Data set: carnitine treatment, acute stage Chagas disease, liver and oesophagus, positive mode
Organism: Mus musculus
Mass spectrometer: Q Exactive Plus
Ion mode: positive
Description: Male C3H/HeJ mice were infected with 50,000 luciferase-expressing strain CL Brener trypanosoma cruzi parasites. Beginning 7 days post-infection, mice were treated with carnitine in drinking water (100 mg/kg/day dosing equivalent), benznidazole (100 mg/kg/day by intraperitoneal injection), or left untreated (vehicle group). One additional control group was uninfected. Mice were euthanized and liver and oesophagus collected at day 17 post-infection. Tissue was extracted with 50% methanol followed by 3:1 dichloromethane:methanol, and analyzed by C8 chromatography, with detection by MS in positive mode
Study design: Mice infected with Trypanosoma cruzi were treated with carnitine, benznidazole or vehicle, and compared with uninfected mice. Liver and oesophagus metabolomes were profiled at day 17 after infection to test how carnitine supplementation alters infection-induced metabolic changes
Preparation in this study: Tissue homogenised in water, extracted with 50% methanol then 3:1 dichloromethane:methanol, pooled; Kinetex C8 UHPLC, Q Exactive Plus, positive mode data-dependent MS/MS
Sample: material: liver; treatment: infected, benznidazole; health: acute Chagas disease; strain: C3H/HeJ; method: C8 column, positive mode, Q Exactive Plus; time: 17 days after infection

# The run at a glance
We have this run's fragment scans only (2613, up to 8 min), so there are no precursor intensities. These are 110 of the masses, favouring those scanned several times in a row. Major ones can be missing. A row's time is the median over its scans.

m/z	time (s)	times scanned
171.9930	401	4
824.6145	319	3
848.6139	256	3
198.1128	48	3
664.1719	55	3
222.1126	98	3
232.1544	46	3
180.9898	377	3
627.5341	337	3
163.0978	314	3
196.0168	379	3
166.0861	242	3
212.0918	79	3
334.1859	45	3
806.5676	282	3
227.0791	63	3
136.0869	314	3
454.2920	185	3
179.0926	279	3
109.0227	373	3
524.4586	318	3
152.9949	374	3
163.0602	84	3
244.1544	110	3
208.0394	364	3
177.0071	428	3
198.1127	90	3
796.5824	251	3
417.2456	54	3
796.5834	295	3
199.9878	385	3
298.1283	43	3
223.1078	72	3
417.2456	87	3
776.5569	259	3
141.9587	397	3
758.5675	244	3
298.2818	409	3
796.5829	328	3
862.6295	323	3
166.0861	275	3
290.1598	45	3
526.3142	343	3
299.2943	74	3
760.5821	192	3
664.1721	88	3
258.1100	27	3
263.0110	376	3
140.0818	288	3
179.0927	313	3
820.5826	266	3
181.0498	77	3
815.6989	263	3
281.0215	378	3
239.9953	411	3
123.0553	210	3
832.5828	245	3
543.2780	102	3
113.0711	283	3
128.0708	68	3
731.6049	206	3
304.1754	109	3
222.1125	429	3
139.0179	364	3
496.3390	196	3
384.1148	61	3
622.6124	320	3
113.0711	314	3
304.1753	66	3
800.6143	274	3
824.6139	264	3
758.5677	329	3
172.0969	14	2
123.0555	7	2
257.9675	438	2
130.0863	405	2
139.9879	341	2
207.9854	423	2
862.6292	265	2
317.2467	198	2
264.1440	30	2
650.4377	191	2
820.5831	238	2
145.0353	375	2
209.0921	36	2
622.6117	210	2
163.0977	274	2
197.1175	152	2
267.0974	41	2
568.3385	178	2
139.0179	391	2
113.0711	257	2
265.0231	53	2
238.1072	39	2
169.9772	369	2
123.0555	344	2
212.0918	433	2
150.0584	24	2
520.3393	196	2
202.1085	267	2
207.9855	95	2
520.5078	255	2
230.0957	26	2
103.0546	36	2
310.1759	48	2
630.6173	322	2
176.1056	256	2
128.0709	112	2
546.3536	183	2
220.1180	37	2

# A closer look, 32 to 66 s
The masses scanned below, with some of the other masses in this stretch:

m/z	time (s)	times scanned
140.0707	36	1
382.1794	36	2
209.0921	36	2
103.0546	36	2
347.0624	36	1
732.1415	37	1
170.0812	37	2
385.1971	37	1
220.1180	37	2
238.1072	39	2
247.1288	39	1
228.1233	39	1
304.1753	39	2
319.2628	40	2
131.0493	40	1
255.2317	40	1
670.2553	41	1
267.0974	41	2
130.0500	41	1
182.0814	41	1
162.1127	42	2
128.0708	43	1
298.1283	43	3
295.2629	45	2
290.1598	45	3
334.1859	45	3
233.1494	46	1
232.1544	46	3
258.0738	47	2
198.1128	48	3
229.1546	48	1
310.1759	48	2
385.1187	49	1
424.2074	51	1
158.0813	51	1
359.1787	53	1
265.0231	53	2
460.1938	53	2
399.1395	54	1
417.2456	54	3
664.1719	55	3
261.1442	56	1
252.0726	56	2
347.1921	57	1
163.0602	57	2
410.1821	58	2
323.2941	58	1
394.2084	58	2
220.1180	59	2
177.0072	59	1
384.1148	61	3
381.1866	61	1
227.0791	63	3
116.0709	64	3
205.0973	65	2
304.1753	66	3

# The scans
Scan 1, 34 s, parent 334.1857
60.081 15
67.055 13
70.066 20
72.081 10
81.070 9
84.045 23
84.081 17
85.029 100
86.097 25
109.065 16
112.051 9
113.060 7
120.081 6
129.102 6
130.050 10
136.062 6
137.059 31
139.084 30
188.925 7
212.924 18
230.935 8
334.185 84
Likely the lipid CAR 8:1;O3 (C15H27NO7, [M+H]+).
Assigned peaks: m/z 334.185 C15H28NO7+ precursor; m/z 137.059 C8H9O2+; m/z 136.062 C4H10NO4+; m/z 130.050 C5H8NO3+; m/z 120.081 C8H10N+; m/z 113.060 C6H9O2+; m/z 109.065 C7H9O+; m/z 86.097 C5H12N+; m/z 85.029 C4H5O2+; m/z 84.081 C5H10N+; m/z 84.045 C4H6NO+; m/z 81.070 C6H9+; m/z 72.081 C4H10N+; m/z 70.066 C4H8N+; m/z 67.055 C5H7+; m/z 60.081 C3H10N+

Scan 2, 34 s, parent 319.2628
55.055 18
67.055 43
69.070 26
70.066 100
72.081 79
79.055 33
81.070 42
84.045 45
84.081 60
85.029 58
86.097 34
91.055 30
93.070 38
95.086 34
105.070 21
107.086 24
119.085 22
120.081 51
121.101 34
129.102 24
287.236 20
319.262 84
Fragments with one fitting formula: 121.101 C9H13+, 119.085 C9H11+, 107.086 C8H11+, 105.070 C8H9+, 95.086 C7H11+, 93.070 C7H9+, 91.055 C7H7+, 86.097 C5H12N+, 85.029 C4H5O2+, 84.081 C5H10N+, 84.045 C4H6NO+, 81.070 C6H9+, 79.055 C6H7+, 72.081 C4H10N+, 70.066 C4H8N+, 69.070 C5H9+, 67.055 C5H7+, 55.055 C4H7+. Possible markers: 91.055 (benzyl or tropylium), 86.097 (leucine or isoleucine immonium), 84.081 (lysine or pipecolate immonium).

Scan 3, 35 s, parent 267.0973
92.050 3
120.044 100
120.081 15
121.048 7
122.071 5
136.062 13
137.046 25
Likely Aminobenzoyl-glutamate, Nc1ccc(C(=O)NC(CCC(=O)O)C(=O)O)cc1 (C12H14N2O5, [M+H]+).
Candidates for C12H14N2O5 [M+H]+, with the chance of each: Aminobenzoyl-glutamate, Nc1ccc(C(=O)NC(CCC(=O)O)C(=O)O)cc1 (0.72); none of these (0.28)
Assigned peaks: m/z 120.081 C8H10N+; m/z 120.044 C7H6NO+ (piece *C(=O)c1ccc(N)cc1)

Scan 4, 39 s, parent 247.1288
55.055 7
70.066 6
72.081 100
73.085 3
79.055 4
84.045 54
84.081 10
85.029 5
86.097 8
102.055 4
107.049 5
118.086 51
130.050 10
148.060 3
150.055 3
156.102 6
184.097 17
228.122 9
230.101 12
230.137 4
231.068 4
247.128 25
Tentatively gamma-glutamylvaline, CC(C)C(NC(=O)CCC(N)C(=O)O)C(=O)O (C10H18N2O5, [M+H]+).
Candidates for C10H18N2O5 [M+H]+, with the chance of each: gamma-glutamylvaline, CC(C)C(NC(=O)CCC(N)C(=O)O)C(=O)O (0.68); 2-amino-5-[[(1S)-1-carboxybutyl]amino]-5-oxopentanoic acid, CCCC(NC(=O)CCC(N)C(=O)O)C(=O)O (0.04); none of these (0.28)
Assigned peaks: m/z 247.128 C10H19N2O5+ precursor; m/z 230.101 C10H16NO5+; m/z 184.097 C9H14NO3+; m/z 156.102 C8H14NO2+; m/z 130.050 C5H8NO3+; m/z 118.086 C5H12NO2+; m/z 107.049 C7H7O+; m/z 86.097 C5H12N+; m/z 85.029 C4H5O2+; m/z 84.081 C5H10N+; m/z 84.045 C4H6NO+; m/z 72.081 C4H10N+; m/z 70.066 C4H8N+; m/z 55.055 C4H7+

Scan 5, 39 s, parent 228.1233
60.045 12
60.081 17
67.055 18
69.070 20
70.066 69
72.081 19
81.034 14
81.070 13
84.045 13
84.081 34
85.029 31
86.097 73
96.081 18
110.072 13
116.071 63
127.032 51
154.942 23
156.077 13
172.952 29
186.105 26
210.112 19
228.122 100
Tentative composition C11H18NO4+.
Assigned peaks: m/z 228.122 C11H18NO4+ precursor; m/z 210.112 C11H16NO3+; m/z 116.071 C5H10NO2+; m/z 96.081 C6H10N+; m/z 86.097 C5H12N+; m/z 85.029 C4H5O2+; m/z 84.081 C5H10N+; m/z 84.045 C4H6NO+; m/z 81.070 C6H9+; m/z 81.034 C5H5O+; m/z 72.081 C4H10N+; m/z 70.066 C4H8N+; m/z 69.070 C5H9+; m/z 67.055 C5H7+; m/z 60.081 C3H10N+; m/z 60.045 C2H6NO+

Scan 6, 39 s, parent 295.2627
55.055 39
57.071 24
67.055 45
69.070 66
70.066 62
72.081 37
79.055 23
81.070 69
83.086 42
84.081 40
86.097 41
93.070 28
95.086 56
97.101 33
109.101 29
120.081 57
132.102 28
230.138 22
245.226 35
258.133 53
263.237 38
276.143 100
Precursor loses CH4O to 263.237. Fragments with one fitting formula: 109.101 C8H13+, 97.101 C7H13+, 95.086 C7H11+, 93.070 C7H9+, 86.097 C5H12N+, 84.081 C5H10N+, 83.086 C6H11+, 81.070 C6H9+, 79.055 C6H7+, 72.081 C4H10N+, 70.066 C4H8N+, 69.070 C5H9+, 67.055 C5H7+, 57.071 C4H9+, 55.055 C4H7+. Possible markers: 86.097 (leucine or isoleucine immonium), 84.081 (lysine or pipecolate immonium), 70.066 (proline immonium).

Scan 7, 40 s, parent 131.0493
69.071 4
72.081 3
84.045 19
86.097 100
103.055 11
Precursor loses CO to 103.055. Fragments with one fitting formula: 103.055 C8H7+.

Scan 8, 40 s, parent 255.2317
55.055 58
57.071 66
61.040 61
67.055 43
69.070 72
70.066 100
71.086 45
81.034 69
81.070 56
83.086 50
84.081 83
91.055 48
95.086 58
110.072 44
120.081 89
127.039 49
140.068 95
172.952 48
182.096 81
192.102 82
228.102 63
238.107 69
Fragments with one fitting formula: 95.086 C7H11+, 83.086 C6H11+, 81.070 C6H9+, 71.086 C5H11+, 69.070 C5H9+, 67.055 C5H7+, 57.071 C4H9+, 55.055 C4H7+.

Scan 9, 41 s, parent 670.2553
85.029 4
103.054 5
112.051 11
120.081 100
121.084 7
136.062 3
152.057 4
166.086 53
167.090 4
Fragments with one fitting formula: 120.081 C8H10N+, 112.051 C4H6N3O+, 103.054 C8H7+. Possible markers: 120.081 (phenylalanine immonium).

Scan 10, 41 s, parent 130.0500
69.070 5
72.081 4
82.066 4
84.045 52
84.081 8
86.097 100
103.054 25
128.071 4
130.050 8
The ion is C5H8NO3+. Possibly formed in the source. Some main peaks are unassigned, so the spectrum may be mixed.

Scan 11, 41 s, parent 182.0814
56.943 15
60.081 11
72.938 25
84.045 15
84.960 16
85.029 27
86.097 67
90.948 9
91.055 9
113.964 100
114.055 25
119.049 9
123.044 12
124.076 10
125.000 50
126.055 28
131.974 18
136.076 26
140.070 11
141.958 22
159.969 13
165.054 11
The ion is C9H12NO3+. Some main peaks are unassigned, so the spectrum may be mixed.

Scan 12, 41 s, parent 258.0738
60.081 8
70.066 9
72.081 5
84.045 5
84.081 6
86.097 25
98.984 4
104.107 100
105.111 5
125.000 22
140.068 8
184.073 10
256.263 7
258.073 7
Tentative composition C12H13NNaO4+. Another ion of the same compound would help confirm this. Some main peaks are unassigned, so the spectrum may be mixed.

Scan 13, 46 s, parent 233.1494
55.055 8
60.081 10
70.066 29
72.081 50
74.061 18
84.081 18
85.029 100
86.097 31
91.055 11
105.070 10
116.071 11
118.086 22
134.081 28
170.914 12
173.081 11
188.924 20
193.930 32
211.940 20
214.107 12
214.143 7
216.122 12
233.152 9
Ion C10H21N2O4+, likely [M+NH4]+ of C10H17NO4; structure open.
Assigned peaks: m/z 233.152 C10H21N2O4+ precursor; m/z 216.122 C10H18NO4+; m/z 173.081 C8H13O4+; m/z 134.081 C5H12NO3+; m/z 118.086 C5H12NO2+; m/z 116.071 C5H10NO2+; m/z 105.070 C8H9+; m/z 91.055 C7H7+; m/z 86.097 C5H12N+; m/z 85.029 C4H5O2+; m/z 84.081 C5H10N+; m/z 74.061 C3H8NO+; m/z 72.081 C4H10N+; m/z 70.066 C4H8N+; m/z 60.081 C3H10N+; m/z 55.055 C4H7+

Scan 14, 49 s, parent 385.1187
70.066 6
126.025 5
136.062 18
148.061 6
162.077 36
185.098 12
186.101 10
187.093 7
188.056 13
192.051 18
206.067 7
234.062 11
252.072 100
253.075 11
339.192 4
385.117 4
Tentatively S-N6-succinyladenosine, O=C(O)CC(Nc1ncnc2c1ncn2C1OC(CO)C(O)C1O)C(=O)O (C14H17N5O8, [M+H]+). The selected precursor is its M+1 isotope peak.

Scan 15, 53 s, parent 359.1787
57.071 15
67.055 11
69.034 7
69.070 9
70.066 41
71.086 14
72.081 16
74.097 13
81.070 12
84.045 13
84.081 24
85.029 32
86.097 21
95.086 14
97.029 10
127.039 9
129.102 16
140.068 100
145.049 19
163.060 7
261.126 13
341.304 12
Fragments with one fitting formula: 95.086 C7H11+, 86.097 C5H12N+, 85.029 C4H5O2+, 84.081 C5H10N+, 84.045 C4H6NO+, 81.070 C6H9+, 74.097 C4H12N+, 72.081 C4H10N+, 71.086 C5H11+, 70.066 C4H8N+, 69.070 C5H9+, 69.034 C4H5O+, 67.055 C5H7+, 57.071 C4H9+. Possible markers: 86.097 (leucine or isoleucine immonium), 84.081 (lysine or pipecolate immonium), 70.066 (proline immonium).

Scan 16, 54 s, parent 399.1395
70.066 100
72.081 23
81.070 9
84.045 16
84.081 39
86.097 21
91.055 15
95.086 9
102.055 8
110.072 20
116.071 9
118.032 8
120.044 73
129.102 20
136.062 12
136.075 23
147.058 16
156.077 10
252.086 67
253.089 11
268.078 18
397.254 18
Fragments with one fitting formula: 156.077 C6H10N3O2+, 116.071 C5H10NO2+, 102.055 C4H8NO2+, 95.086 C7H11+, 91.055 C7H7+, 86.097 C5H12N+, 84.081 C5H10N+, 84.045 C4H6NO+, 81.070 C6H9+, 72.081 C4H10N+, 70.066 C4H8N+. Possible markers: 91.055 (benzyl or tropylium), 84.081 (lysine or pipecolate immonium), 84.045 (glutamate or glutamine fragment).

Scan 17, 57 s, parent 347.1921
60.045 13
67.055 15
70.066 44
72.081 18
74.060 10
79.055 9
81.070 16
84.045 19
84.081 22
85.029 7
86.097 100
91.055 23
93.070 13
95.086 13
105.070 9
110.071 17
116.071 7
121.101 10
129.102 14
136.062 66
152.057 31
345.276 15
Ion C14H27N4O6+, likely [M+H]+ of C14H26N4O6; structure open.
Assigned peaks: m/z 152.057 C4H10NO5+; m/z 136.062 C4H10NO4+; m/z 129.102 C6H13N2O+; m/z 121.101 C9H13+; m/z 116.071 C5H10NO2+; m/z 110.071 C5H8N3+; m/z 105.070 C8H9+; m/z 95.086 C7H11+; m/z 93.070 C7H9+; m/z 91.055 C7H7+; m/z 86.097 C5H12N+; m/z 85.029 C4H5O2+; m/z 84.081 C5H10N+; m/z 84.045 C4H6NO+; m/z 81.070 C6H9+; m/z 79.055 C6H7+; m/z 74.060 C3H8NO+; m/z 72.081 C4H10N+; m/z 70.066 C4H8N+; m/z 67.055 C5H7+; m/z 60.045 C2H6NO+

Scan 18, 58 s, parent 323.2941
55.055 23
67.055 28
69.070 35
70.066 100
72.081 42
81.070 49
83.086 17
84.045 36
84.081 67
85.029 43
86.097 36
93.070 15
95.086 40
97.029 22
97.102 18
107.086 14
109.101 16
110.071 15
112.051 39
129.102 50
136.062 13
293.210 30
Fragments with one fitting formula: 112.051 C4H6N3O+, 110.071 C5H8N3+, 109.101 C8H13+, 107.086 C8H11+, 97.102 C7H13+, 97.029 C5H5O2+, 95.086 C7H11+, 93.070 C7H9+, 86.097 C5H12N+, 85.029 C4H5O2+, 84.081 C5H10N+, 84.045 C4H6NO+, 83.086 C6H11+, 81.070 C6H9+, 72.081 C4H10N+, 70.066 C4H8N+, 69.070 C5H9+, 67.055 C5H7+, 55.055 C4H7+. Possible markers: 86.097 (leucine or isoleucine immonium), 84.081 (lysine or pipecolate immonium), 84.045 (glutamate or glutamine fragment).

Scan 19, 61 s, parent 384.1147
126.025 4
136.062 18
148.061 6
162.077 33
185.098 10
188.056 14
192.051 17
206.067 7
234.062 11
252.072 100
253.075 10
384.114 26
Neutral formula C14H17N5O8 ([M+H]+); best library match S-N6-succinyladenosine, SMILES O=C(O)CC(Nc1ncnc2c1ncn2C1OC(CO)C(O)C1O)C(=O)O.

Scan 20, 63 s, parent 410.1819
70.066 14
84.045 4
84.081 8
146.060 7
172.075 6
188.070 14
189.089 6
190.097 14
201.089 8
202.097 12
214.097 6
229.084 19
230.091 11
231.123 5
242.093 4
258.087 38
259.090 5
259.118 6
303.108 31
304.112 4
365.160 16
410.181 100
Fragments with one fitting formula: 84.081 C5H10N+, 84.045 C4H6NO+, 70.066 C4H8N+. Possible markers: 84.081 (lysine or pipecolate immonium), 70.066 (proline immonium).

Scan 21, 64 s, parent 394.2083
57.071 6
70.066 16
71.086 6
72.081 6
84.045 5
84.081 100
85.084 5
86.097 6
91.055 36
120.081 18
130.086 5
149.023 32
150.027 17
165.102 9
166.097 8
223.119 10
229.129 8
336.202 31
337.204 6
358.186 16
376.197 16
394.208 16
Fragments with one fitting formula: 166.097 C8H12N3O+, 120.081 C8H10N+, 91.055 C7H7+, 86.097 C5H12N+, 84.081 C5H10N+, 72.081 C4H10N+, 71.086 C5H11+, 70.066 C4H8N+, 57.071 C4H9+. Possible markers: 120.081 (phenylalanine immonium), 91.055 (benzyl or tropylium), 84.081 (lysine or pipecolate immonium). Formula candidates: C18H28N5O5+ 0.19.

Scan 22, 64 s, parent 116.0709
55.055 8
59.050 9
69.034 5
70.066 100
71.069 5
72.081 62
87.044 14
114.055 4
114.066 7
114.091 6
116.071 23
The ion is C5H10NO2+. Likely class: Carboxylic acids and derivatives. Possibly formed in the source.
Assigned peaks: m/z 116.071 C5H10NO2+ precursor; m/z 87.044 C4H7O2+; m/z 72.081 C4H10N+; m/z 70.066 C4H8N+; m/z 69.034 C4H5O+; m/z 59.050 C3H7O+; m/z 55.055 C4H7+

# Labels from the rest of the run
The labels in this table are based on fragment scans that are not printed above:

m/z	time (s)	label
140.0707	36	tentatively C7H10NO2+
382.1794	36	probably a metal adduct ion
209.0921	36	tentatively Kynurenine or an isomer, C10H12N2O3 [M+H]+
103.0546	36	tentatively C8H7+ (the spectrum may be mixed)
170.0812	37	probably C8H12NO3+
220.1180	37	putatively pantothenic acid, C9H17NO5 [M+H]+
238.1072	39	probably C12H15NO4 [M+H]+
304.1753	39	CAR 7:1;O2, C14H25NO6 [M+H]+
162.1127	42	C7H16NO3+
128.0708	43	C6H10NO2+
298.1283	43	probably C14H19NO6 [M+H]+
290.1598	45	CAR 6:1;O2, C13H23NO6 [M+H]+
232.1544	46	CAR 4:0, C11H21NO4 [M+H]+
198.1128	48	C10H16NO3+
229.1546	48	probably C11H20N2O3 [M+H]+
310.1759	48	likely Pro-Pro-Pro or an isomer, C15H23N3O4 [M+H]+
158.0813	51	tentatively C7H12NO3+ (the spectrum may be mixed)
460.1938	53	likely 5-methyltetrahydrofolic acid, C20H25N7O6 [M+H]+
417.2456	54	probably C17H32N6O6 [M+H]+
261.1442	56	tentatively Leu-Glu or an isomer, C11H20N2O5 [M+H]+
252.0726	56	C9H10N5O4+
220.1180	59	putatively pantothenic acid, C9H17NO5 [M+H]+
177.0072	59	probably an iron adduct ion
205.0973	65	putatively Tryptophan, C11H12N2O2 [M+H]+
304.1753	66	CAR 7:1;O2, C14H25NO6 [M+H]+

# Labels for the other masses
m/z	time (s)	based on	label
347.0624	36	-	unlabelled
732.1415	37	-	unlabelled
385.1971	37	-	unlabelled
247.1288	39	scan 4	tentatively gamma-glutamylvaline, C10H18N2O5 [M+H]+
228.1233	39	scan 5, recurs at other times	tentatively C11H18NO4+ (perhaps background, or a peak's tail)
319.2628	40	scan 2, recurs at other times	unlabelled (perhaps background, or a peak's tail)
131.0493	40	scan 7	unlabelled
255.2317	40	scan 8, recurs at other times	unlabelled (perhaps background, or a peak's tail)
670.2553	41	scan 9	unlabelled
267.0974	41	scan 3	likely Aminobenzoyl-glutamate, C12H14N2O5 [M+H]+
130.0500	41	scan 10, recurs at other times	probably C5H8NO3+ (the spectrum may be mixed) (perhaps background, or a peak's tail)
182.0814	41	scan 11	probably C9H12NO3+ (the spectrum may be mixed)
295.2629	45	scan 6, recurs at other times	unlabelled (perhaps background, or a peak's tail)
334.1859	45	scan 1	likely CAR 8:1;O3, C15H27NO7 [M+H]+
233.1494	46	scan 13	probably C10H17NO4 [M+NH4]+
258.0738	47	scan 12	tentatively C12H13NNaO4+ (the spectrum may be mixed)
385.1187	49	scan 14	perhaps an isotope peak of C14H18N5O8+
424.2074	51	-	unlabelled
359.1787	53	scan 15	unlabelled
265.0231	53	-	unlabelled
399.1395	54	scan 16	unlabelled
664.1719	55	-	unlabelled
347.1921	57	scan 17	probably C14H26N4O6 [M+H]+
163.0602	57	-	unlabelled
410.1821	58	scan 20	unlabelled
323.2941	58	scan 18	unlabelled
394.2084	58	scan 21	unlabelled
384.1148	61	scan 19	putatively S-N6-succinyladenosine, C14H17N5O8 [M+H]+
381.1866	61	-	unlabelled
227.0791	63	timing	probably [M+Na]+ of the molecule that gives 205.0973 (putatively Tryptophan)
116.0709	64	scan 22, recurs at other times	C5H10NO2+ (perhaps background, or a peak's tail)

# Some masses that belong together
- At 65 s, 2 masses probably come from one molecule, putatively Tryptophan (C11H12N2O2): 205.0973 [M+H]+ and 227.0791 [M+Na]+.